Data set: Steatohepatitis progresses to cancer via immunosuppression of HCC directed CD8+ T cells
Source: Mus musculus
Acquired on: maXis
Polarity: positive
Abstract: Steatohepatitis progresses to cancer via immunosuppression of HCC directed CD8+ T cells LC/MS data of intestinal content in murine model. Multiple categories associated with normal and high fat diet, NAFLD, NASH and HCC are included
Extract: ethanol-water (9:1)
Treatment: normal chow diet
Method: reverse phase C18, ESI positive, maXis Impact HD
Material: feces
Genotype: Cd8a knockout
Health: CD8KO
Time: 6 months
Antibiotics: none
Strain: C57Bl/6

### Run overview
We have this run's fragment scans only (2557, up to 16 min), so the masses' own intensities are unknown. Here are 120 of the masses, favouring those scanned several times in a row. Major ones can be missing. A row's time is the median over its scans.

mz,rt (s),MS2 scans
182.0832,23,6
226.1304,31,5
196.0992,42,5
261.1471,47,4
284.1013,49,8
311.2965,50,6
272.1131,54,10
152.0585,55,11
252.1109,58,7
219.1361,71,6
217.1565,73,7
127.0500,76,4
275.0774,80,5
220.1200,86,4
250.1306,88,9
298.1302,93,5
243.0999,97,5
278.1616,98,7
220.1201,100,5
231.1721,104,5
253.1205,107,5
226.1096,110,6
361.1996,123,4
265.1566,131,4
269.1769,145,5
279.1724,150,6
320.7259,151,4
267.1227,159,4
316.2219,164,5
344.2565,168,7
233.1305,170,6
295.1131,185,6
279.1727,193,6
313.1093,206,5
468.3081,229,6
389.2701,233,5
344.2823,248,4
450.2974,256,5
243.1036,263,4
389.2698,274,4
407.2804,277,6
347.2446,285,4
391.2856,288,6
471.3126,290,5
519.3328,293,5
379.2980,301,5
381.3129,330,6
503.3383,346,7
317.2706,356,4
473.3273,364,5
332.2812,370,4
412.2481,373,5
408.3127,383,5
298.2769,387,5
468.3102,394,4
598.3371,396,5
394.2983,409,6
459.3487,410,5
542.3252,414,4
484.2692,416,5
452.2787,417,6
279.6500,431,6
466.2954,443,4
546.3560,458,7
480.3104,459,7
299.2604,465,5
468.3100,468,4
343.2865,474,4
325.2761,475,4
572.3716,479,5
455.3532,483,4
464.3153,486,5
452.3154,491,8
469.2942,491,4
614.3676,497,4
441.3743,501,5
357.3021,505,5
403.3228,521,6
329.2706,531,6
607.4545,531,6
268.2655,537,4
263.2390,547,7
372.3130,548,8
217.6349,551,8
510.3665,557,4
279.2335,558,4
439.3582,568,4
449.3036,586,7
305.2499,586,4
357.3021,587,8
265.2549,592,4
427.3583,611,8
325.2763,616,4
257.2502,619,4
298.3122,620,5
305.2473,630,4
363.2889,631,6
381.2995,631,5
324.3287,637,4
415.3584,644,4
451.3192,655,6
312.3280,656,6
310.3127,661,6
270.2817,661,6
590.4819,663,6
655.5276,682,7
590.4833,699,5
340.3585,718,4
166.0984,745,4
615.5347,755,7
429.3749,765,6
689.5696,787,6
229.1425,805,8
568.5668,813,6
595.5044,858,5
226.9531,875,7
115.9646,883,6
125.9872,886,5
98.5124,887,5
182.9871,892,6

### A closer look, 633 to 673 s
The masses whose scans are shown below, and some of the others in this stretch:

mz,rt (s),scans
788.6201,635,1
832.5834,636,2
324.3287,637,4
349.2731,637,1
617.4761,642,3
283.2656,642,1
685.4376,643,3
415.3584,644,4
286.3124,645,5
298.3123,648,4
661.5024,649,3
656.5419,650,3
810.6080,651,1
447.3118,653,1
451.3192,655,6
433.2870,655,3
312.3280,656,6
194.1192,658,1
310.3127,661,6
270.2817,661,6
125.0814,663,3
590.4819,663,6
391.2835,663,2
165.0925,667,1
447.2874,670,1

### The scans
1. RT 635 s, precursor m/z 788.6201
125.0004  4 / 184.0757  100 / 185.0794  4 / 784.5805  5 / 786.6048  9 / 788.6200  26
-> Ion C44H87NO8P+, likely [M+H]+ of C44H86NO8P; structure open. Estimated probability 0.97.
Peak assignments: 125.0004 C2H6O4P+; 788.6200 C44H87NO8P+ (precursor)

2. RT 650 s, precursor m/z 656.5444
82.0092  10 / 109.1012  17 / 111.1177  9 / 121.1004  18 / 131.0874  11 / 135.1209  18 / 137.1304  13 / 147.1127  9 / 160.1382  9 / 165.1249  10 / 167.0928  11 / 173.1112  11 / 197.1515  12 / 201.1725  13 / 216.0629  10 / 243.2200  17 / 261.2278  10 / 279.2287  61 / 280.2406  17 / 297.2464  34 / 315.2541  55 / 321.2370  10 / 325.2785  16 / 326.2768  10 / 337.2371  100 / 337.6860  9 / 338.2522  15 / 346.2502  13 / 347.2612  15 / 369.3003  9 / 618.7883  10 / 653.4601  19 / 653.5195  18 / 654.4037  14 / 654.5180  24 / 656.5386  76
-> Low-mass fragments fit 147.1127 C6H15N2O2+, 111.1177 C8H15+.

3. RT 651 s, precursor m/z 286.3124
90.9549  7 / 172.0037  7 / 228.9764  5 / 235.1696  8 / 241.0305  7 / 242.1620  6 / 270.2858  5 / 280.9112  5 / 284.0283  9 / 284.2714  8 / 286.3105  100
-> Ion formula probably C18H40NO+. A better scan would help confirm this.

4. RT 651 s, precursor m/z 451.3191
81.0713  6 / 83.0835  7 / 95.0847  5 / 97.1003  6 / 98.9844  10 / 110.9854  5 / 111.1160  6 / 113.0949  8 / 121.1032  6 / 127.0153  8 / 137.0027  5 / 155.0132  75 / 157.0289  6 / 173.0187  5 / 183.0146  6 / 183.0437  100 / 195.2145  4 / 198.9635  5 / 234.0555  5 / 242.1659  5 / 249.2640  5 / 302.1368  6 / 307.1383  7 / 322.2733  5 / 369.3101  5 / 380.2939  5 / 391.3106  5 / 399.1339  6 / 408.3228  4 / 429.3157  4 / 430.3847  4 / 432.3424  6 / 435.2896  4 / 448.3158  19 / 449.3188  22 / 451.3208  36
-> Ion formula probably C23H48O6P+. A better scan would help confirm this.

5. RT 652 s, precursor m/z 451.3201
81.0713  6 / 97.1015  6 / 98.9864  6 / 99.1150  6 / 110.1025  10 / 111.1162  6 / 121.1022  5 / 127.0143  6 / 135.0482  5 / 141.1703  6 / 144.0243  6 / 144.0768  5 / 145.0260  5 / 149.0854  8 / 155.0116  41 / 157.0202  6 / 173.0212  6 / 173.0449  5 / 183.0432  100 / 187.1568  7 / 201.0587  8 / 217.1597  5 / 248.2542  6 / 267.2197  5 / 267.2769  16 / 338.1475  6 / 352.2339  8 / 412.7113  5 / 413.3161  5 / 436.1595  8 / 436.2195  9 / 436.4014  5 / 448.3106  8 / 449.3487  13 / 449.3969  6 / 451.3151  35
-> Tentatively the lipid LPA O-20:1 (C23H47O6P, [M+H]+). A better scan would help confirm this. Estimated probability 0.65.
Peak assignments: 81.0713 C6H9+; 97.1015 C7H13+; 111.1162 C8H15+; 121.1022 C9H13+; 145.0260 C2H10O5P+; 155.0116 C3H8O5P+; 173.0212 C3H10O6P+; 183.0432 C5H12O5P+; 217.1597 C15H21O+

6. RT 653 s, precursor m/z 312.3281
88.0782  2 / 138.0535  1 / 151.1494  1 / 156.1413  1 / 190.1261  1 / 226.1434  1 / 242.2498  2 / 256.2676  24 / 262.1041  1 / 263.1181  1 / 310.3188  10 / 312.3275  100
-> Ion formula probably C20H42NO+. A better scan would help confirm this.

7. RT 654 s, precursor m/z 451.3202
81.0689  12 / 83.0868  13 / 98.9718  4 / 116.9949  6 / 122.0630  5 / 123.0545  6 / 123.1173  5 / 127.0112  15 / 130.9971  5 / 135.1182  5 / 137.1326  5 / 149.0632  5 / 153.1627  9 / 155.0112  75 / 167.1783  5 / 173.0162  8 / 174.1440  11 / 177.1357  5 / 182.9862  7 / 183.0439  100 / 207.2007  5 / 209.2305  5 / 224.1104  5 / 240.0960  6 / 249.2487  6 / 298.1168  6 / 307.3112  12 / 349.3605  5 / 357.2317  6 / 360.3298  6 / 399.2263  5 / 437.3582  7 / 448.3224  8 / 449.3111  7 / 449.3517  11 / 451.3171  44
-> Ion formula probably C23H48O6P+. A better scan would help confirm this. Estimated probability 0.68.
Peak assignments: 81.0689 C6H9+; 83.0868 C6H11+; 123.1173 C9H15+; 135.1182 C10H15+; 137.1326 C10H17+; 155.0112 C3H8O5P+; 451.3171 C23H48O6P+ (precursor)

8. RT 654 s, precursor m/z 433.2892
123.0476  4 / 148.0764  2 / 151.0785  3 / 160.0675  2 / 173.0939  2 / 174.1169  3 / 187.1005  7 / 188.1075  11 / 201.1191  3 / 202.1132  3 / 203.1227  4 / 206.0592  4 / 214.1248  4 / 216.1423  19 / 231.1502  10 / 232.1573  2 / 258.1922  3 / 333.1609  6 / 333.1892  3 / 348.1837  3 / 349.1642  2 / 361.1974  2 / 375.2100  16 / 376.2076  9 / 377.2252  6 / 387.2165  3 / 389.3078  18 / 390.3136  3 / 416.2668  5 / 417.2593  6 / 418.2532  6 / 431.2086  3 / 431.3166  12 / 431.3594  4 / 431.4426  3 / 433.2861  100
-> Ion formula probably C28H37N2O2+. A better scan would help confirm this.

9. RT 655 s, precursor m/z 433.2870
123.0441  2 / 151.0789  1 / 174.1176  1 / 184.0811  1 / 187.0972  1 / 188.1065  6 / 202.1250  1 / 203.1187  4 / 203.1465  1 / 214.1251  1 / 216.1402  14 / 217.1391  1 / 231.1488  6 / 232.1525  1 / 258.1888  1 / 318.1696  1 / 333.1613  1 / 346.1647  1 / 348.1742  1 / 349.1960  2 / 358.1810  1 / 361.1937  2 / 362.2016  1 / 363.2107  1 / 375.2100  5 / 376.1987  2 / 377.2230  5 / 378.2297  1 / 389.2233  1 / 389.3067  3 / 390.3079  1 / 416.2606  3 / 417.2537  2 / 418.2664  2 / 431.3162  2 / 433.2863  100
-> [M+H]+ of C28H36N2O2; best candidate, uncertain: CCOc1ccc2c(c1)C(C)=CC(C)(C)N2c1cc(OCC)cc2c1NC(C)(C)C=C2C. Estimated probability 0.69.
Structure candidates for C28H36N2O2 [M+H]+, most likely first: 69% CCOc1ccc2c(c1)C(C)=CC(C)(C)N2c1cc(OCC)cc2c1NC(C)(C)C=C2C; 31% other
Peak assignments: 123.0441 C7H7O2+; 188.1065 C12H14NO+; 202.1250 C13H16NO+; 203.1187 C12H15N2O+; 214.1251 C14H16NO+; 216.1402 C14H18NO+; 231.1488 C14H19N2O+; 258.1888 C17H24NO+; 333.1613 C21H21N2O2+; 349.1960 C22H25N2O2+ loss of C6H12; 361.1937 C23H25N2O2+ loss of C5H12; 363.2107 C23H27N2O2+ loss of C5H10; 375.2100 C24H27N2O2+ loss of C4H10; 377.2230 C24H29N2O2+ loss of C4H8; 389.2233 C25H29N2O2+ loss of C3H8; 416.2606 C28H34NO2+ loss of NH3; 417.2537 C27H33N2O2+ loss of CH4; 433.2863 C28H37N2O2+ (precursor)

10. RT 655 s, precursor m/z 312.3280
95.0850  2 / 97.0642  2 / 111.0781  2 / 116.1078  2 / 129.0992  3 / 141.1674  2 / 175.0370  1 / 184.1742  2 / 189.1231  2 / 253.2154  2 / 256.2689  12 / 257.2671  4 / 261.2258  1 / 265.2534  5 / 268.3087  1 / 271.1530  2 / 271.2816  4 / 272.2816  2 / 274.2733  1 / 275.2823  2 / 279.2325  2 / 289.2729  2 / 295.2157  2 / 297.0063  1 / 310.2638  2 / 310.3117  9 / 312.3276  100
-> Ion formula probably C20H42NO+. A better scan would help confirm this.

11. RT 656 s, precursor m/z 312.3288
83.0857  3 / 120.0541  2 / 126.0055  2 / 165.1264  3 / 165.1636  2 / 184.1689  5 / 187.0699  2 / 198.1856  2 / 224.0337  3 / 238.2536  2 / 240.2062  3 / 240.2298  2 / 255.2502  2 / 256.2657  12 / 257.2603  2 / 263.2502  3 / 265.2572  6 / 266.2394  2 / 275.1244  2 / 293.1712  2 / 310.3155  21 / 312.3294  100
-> Ion formula probably C20H42NO+. A better scan would help confirm this.

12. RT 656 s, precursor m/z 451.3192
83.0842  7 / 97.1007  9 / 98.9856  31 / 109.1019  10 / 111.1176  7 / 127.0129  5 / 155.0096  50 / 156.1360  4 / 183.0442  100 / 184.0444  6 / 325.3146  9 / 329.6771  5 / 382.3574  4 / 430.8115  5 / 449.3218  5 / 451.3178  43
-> Ion formula probably C23H48O6P+. A better scan would help confirm this.

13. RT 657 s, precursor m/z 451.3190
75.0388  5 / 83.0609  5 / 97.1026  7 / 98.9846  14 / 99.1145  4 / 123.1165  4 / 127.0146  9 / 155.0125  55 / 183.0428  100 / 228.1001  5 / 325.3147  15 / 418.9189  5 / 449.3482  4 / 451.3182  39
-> Ion formula probably C23H48O6P+. A better scan would help confirm this. Estimated probability 0.71.
Peak assignments: 97.1026 C7H13+; 98.9846 H4O4P+; 123.1165 C9H15+; 183.0428 C5H12O5P+; 325.3147 C21H41O2+; 451.3182 C23H48O6P+ (precursor)

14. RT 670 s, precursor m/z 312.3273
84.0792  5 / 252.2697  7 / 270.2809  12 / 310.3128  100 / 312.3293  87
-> Ion formula probably C20H42NO+.

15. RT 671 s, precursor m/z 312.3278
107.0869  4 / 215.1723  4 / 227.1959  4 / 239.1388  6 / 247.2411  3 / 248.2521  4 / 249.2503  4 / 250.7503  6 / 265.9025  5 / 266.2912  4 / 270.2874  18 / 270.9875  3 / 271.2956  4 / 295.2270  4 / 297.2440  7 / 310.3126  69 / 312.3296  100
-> Ion formula probably C20H42NO+. A better scan would help confirm this.

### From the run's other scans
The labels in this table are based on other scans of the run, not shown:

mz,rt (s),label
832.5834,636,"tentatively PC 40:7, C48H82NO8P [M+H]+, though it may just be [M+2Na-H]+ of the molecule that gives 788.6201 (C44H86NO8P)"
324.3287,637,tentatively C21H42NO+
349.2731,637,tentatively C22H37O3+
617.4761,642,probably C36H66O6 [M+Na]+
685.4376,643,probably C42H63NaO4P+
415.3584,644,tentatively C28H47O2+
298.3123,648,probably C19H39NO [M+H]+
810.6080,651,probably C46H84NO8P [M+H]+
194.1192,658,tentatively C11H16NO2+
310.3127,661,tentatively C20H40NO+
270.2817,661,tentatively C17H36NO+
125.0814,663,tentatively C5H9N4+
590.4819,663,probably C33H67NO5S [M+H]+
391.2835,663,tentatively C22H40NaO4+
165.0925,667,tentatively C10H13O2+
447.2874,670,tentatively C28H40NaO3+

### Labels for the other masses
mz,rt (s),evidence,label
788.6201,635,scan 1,probably C44H86NO8P [M+H]+
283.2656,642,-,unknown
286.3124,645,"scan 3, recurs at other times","tentatively C18H40NO+ (perhaps background, or a peak's tail)"
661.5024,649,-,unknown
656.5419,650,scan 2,unknown
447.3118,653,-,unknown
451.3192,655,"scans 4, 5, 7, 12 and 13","tentatively LPA O-20:1, C23H47O6P [M+H]+"
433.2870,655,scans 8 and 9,"tentatively CCOc1ccc2c(c1)C(C)=CC(C)(C)N2c1cc(OCC)cc2c1NC(C)(C)C=C2C, C28H36N2O2 [M+H]+, usually a lab contaminant"
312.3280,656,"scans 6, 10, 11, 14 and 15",tentatively C20H42NO+